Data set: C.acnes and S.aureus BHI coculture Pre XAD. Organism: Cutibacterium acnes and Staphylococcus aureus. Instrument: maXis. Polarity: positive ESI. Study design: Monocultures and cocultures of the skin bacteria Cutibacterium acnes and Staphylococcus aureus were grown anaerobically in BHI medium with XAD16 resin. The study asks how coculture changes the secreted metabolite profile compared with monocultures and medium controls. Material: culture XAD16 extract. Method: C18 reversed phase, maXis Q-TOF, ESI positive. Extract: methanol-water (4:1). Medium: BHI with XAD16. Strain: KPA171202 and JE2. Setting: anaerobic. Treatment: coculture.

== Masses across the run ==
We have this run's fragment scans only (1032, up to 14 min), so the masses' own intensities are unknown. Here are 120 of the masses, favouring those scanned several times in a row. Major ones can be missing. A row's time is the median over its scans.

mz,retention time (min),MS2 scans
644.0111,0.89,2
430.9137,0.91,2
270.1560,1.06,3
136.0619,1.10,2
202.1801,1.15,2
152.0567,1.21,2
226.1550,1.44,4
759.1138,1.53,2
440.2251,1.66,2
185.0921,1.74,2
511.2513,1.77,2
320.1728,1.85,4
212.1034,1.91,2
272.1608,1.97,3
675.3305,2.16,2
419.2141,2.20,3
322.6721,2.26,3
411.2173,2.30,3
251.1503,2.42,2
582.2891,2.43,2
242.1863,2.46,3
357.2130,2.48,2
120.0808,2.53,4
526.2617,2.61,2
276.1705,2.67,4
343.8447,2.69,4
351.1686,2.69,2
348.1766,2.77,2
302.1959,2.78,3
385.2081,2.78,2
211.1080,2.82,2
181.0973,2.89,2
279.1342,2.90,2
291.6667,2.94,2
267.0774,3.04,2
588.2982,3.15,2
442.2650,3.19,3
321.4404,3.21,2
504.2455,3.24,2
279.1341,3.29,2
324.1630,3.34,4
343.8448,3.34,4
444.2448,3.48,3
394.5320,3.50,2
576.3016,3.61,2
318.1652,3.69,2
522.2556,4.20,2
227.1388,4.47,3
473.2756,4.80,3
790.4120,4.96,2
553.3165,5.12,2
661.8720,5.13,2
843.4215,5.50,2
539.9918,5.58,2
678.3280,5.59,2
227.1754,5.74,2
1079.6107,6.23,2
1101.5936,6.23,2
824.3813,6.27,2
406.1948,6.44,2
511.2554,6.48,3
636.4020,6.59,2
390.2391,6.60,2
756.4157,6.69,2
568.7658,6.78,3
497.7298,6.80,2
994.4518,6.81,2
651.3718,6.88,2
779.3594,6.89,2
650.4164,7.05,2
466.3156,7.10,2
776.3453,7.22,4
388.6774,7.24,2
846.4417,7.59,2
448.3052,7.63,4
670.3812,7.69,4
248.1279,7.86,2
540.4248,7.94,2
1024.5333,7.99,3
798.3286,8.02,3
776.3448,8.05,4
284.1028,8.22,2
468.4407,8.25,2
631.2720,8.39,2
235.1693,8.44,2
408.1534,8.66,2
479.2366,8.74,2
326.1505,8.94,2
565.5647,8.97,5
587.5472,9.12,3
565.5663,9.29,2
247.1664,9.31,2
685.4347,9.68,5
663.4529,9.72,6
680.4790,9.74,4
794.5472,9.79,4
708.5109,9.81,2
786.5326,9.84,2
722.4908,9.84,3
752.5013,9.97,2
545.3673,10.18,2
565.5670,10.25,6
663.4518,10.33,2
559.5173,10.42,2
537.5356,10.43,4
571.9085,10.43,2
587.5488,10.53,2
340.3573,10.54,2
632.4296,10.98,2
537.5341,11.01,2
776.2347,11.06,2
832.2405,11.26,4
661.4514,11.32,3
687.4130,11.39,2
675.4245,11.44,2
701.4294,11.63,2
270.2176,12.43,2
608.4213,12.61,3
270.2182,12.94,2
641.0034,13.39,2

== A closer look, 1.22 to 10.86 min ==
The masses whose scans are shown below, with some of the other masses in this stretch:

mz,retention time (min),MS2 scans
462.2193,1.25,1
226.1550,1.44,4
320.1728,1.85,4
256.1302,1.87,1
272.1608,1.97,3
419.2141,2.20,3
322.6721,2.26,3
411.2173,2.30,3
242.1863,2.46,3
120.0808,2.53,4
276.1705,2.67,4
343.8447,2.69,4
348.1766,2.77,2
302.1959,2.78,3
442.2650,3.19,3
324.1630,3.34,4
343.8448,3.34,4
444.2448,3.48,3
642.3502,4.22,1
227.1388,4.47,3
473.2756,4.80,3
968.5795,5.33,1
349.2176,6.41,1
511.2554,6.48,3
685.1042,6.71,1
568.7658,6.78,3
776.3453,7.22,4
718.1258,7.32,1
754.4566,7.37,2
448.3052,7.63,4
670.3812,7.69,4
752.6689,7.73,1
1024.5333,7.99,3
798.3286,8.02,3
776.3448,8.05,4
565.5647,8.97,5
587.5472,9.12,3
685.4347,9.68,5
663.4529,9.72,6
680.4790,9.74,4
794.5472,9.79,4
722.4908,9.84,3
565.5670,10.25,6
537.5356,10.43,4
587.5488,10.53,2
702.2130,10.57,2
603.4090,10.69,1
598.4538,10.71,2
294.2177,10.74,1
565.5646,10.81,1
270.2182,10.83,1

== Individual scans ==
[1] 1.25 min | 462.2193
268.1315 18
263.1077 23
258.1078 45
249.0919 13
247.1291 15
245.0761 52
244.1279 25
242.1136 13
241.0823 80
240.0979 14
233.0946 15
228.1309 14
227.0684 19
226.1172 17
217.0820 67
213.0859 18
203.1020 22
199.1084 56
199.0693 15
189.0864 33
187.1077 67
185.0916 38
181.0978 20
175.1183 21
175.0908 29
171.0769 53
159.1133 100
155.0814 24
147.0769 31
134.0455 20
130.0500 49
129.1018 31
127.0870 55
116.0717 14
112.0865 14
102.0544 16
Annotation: C18H32N5O9+; most likely C18H31N5O9 as [M+H]+. No structure assigned. Confidence 0.76.
Annotated peaks:
258.1078 = C10H16N3O5+
247.1291 = C10H19N2O5+
245.0761 = C9H13N2O6+
244.1279 = C10H18N3O4+
242.1136 = C10H16N3O4+
241.0823 = C10H13N2O5+
240.0979 = C10H14N3O4+
233.0946 = C15H11N3+•
228.1309 = C5H18N5O5+
227.0684 = C12H9N3O2+•
217.0820 = C8H13N2O5+
203.1020 = C8H15N2O4+
199.1084 = C9H15N2O3+
189.0864 = C7H13N2O4+
187.1077 = C8H15N2O3+
185.0916 = C8H13N2O3+
181.0978 = C9H13N2O2+
175.1183 = C6H15N4O2+
171.0769 = C7H11N2O3+
159.1133 = C7H15N2O2+
155.0814 = C7H11N2O2+
147.0769 = C5H11N2O3+
130.0500 = C5H8NO3+
129.1018 = C6H13N2O+
127.0870 = C6H11N2O+
112.0865 = C5H10N3+
102.0544 = C4H8NO2+

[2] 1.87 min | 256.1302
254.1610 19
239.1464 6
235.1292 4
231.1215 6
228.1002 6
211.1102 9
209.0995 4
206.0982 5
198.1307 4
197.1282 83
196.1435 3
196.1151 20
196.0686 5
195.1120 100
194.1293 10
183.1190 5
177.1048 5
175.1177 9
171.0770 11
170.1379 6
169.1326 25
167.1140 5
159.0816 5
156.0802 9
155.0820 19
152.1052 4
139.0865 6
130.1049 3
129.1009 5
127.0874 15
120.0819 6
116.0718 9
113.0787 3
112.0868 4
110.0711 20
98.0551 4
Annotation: Precursor loses C5H7NO3 to 127.0874. Small ions: 127.0874 C6H11N2O+, 110.0711 C5H8N3+. Often a marker: 110.0711 (histidine immonium); isomers are possible.

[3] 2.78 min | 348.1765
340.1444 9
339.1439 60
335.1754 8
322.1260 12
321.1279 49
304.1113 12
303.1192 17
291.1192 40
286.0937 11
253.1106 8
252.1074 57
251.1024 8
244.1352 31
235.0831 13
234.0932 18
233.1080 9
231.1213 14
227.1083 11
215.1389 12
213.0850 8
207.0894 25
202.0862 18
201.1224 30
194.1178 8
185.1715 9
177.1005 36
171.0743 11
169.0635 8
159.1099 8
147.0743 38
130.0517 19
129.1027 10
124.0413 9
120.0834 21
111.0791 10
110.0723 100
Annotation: Precursor loses C2H7N to 303.1192. Small ions: 129.1027 C6H13N2O+.

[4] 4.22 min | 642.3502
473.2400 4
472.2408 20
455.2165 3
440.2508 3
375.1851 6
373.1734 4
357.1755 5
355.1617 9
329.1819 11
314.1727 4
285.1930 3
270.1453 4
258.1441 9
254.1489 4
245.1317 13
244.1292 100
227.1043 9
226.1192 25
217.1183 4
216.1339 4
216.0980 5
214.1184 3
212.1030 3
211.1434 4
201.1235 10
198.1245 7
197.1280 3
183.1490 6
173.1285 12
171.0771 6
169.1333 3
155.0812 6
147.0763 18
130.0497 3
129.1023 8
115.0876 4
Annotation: Small ions: 147.0763 C5H11N2O3+, 129.1023 C6H13N2O+.

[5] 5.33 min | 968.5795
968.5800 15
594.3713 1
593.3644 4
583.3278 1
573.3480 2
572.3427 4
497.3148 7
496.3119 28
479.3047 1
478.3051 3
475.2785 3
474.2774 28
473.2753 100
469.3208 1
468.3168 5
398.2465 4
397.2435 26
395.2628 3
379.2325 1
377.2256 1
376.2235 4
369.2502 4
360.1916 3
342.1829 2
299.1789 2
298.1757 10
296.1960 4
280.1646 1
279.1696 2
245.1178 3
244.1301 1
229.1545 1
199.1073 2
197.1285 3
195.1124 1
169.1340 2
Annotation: [M+H]+ of C49H77N9O11; a weak lead is CC(C)CC(NC(=O)C(Cc1ccccc1)NC(=O)C1CCCN1C(=O)C1CCCN1C(=O)C(NC(=O)C(NC(=O)C(NC(=O)C1CCCN1C(=O)C(N)C(C)O)C(C)C)C(C)C)C(C)C)C(=O)O or something close to it. Confidence 0.51. Class: Polypeptides.
Annotated peaks:
968.5800 = precursor
296.1960 = C15H26N3O3+
Possible structures for C49H77N9O11 [M+H]+ (probability):
CC(C)CC(NC(=O)C(Cc1ccccc1)NC(=O)C1CCCN1C(=O)C1CCCN1C(=O)C(NC(=O)C(NC(=O)C(NC(=O)C1CCCN1C(=O)C(N)C(C)O)C(C)C)C(C)C)C(C)C)C(=O)O: 38%
something else: 62%

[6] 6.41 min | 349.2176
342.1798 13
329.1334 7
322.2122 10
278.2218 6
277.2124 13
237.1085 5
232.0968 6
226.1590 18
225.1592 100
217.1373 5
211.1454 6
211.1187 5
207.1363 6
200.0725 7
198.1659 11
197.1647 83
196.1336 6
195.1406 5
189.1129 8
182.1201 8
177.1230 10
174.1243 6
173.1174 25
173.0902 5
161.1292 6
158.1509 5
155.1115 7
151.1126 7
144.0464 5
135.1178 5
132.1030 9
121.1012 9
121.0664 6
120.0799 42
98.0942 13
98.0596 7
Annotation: Small ions: 173.1174 C9H17O3+, 121.1012 C9H13+, 120.0799 C8H10N+. Often a marker: 120.0799 (phenylalanine immonium); isomers are possible.

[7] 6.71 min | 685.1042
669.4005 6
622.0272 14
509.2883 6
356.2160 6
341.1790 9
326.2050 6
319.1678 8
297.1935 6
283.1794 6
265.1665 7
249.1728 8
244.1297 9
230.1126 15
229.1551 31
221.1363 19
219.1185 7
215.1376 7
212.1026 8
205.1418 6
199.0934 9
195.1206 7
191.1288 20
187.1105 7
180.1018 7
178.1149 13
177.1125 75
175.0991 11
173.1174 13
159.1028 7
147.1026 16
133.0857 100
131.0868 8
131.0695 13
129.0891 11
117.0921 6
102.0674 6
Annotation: Small ions: 173.1174 C9H17O3+.

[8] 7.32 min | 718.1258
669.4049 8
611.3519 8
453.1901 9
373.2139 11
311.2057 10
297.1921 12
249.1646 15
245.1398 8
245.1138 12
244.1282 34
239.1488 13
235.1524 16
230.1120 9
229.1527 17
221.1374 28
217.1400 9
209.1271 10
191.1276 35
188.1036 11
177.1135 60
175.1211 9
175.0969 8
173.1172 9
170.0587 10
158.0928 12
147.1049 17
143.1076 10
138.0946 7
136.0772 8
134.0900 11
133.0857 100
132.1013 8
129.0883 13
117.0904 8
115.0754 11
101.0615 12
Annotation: Small ions: 115.0754 C6H11O2+.

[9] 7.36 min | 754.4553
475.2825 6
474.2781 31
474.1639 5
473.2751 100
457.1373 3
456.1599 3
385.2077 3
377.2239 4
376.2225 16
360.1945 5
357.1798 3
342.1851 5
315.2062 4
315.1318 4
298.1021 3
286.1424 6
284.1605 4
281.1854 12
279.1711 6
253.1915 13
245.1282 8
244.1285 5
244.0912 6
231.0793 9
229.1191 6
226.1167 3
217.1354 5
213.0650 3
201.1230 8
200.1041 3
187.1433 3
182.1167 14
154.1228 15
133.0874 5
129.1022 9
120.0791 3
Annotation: Small ions: 154.1228 C9H16NO+, 129.1022 C6H13N2O+.

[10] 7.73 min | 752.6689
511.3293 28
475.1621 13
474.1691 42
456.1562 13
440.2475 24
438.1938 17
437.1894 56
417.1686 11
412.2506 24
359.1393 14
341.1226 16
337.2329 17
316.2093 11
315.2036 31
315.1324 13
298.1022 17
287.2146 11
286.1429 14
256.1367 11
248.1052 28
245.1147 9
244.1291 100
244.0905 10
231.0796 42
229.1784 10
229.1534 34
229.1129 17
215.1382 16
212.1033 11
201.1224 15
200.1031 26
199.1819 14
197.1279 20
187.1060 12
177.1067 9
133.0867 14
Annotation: Small ions: 133.0867 C6H13O3+.

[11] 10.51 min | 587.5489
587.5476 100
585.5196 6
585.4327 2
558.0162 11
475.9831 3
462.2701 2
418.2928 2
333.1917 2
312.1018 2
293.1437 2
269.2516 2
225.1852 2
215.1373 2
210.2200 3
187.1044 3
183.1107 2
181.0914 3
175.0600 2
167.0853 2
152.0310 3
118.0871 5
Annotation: Tentative composition C36H72N2NaO2+. This ion alone may not settle the call.

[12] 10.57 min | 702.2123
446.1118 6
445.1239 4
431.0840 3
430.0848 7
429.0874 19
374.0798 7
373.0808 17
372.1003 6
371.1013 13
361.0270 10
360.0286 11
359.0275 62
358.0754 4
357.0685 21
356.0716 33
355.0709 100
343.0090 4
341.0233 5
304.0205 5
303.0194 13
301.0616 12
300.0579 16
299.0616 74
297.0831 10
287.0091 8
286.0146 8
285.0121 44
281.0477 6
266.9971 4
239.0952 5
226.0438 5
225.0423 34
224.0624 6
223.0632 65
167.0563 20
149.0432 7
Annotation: Reads as siloxane background ion. Confidence 0.95.

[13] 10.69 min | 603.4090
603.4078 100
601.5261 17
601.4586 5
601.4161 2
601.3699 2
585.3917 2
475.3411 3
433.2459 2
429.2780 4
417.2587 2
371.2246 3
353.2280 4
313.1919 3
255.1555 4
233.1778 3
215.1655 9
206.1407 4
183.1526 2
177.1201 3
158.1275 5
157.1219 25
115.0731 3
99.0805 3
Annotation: Tentative composition C30H60NaO10+. This scan alone may not settle the call.

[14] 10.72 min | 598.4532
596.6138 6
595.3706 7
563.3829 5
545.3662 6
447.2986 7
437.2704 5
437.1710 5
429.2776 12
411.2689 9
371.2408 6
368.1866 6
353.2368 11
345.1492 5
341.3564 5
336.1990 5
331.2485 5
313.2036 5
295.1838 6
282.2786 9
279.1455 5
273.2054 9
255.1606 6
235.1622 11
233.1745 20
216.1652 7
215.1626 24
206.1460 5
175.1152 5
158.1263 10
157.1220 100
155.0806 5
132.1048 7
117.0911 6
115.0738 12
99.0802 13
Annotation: Tentative composition C30H64NO10+. Confidence 0.56.
Annotated peaks:
282.2786 = C18H36NO+
273.2054 = C15H29O4+
233.1745 = C12H25O4+
157.1220 = C9H17O2+
117.0911 = C6H13O2+
99.0802 = C6H11O+

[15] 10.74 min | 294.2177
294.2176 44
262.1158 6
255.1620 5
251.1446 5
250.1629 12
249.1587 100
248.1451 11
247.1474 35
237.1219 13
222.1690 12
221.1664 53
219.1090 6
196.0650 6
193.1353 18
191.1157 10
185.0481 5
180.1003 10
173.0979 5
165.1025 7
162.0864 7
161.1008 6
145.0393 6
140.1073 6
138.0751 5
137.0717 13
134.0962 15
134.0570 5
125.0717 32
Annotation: Tentative composition C16H28N3O2+. This scan alone may not settle the call.

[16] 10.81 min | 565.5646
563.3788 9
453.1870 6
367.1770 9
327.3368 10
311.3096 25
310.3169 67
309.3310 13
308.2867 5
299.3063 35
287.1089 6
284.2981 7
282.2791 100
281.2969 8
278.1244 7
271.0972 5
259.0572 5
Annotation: Likely N-[2-(hexadecanoylamino)ethyl]octadecanamide, CCCCCCCCCCCCCCCCCC(=O)NCCNC(=O)CCCCCCCCCCCCCCC or a close isomer (C36H72N2O2, [M+H]+). This scan alone may not settle the call. Confidence 0.74.
Annotated peaks:
327.3368 = C20H43N2O+
299.3063 = C18H39N2O+
282.2791 = C18H36NO+

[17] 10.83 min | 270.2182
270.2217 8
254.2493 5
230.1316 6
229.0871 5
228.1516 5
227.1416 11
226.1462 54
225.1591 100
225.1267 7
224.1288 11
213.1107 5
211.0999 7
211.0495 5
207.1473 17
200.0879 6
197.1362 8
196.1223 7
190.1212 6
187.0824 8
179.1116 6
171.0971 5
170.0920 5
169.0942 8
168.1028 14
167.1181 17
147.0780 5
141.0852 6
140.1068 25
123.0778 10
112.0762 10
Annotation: Composition C14H28N3O2+; not identified further. This scan alone may not settle the call. Confidence 0.91.
Annotated peaks:
225.1591 = C12H21N2O2+ loss of C2H7N
170.0920 = C7H12N3O2+ loss of C7H16
168.1028 = C9H14NO2+ loss of C5H14N2
167.1181 = C9H15N2O+ loss of C5H13NO
140.1068 = C8H14NO+ loss of C6H14N2O
112.0762 = C6H10NO+ loss of C8H18N2O

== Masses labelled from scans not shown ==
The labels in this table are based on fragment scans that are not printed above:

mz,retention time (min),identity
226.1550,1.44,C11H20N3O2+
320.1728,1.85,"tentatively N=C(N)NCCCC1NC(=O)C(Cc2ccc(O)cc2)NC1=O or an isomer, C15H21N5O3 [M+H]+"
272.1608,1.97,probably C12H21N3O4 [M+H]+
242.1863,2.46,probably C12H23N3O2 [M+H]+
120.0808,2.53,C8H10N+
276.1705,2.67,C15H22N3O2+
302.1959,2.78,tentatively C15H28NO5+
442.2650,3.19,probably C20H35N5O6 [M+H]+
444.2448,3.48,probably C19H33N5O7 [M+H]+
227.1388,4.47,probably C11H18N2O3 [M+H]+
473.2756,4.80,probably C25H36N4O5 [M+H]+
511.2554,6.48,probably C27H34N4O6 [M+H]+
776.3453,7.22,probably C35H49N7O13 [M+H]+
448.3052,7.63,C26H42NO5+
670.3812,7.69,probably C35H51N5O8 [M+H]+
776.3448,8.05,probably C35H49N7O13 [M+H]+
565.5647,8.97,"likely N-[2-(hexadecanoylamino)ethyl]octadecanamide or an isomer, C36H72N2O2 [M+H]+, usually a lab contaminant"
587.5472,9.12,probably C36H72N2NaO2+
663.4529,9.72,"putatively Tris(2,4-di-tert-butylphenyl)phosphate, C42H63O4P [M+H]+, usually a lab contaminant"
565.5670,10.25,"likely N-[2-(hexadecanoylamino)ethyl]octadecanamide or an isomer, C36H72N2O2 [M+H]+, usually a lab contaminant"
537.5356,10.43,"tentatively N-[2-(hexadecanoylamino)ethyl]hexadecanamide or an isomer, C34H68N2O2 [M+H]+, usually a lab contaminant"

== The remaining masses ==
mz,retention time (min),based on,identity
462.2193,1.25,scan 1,probably C18H31N5O9 [M+H]+
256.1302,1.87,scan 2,no label
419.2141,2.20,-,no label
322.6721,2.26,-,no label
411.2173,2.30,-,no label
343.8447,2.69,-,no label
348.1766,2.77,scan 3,no label
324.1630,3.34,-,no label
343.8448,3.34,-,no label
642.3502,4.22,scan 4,no label
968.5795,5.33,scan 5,"tentatively CC(C)CC(NC(=O)C(Cc1ccccc1)NC(=O)C1CCCN1C(=O)C1CCCN1C(=O)C(NC(=O)C(NC(=O)C(NC(=O)C1CCCN1C(=O)C(N)C(C)O)C(C)C)C(C)C)C(C)C)C(=O)O or an isomer, C49H77N9O11 [M+H]+"
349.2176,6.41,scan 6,no label
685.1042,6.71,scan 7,no label
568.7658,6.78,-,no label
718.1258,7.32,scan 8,no label
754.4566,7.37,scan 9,no label
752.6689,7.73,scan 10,no label
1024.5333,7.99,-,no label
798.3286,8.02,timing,probably [M+Na]+ of the molecule that gives 776.3448 (C35H49N7O13)
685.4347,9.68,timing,"probably [M+Na]+ of the molecule that gives 663.4529 (putatively Tris(2,4-di-tert-butylphenyl)phosphate), usually a lab contaminant"
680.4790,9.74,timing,"probably [M+NH4]+ of the molecule that gives 663.4529 (putatively Tris(2,4-di-tert-butylphenyl)phosphate), usually a lab contaminant"
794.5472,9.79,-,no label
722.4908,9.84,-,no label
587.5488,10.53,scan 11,tentatively C36H72N2NaO2+
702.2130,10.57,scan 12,probably a siloxane background ion
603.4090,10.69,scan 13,tentatively C30H60NaO10+
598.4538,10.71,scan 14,tentatively C30H64NO10+
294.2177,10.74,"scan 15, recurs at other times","tentatively C16H28N3O2+ (perhaps background, or a peak's tail)"
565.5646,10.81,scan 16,"likely N-[2-(hexadecanoylamino)ethyl]octadecanamide or an isomer, C36H72N2O2 [M+H]+, usually a lab contaminant"
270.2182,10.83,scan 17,probably C14H28N3O2+

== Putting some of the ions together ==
- At 8.05 min, 2 masses probably come from one molecule, C35H49N7O13: 776.3448 [M+H]+ and 798.3286 [M+Na]+.
- At 9.72 min, 3 masses probably come from one molecule, putatively Tris(2,4-di-tert-butylphenyl)phosphate (C42H63O4P), usually a lab contaminant: 663.4529 [M+H]+, 685.4347 [M+Na]+ and 680.4790 [M+NH4]+.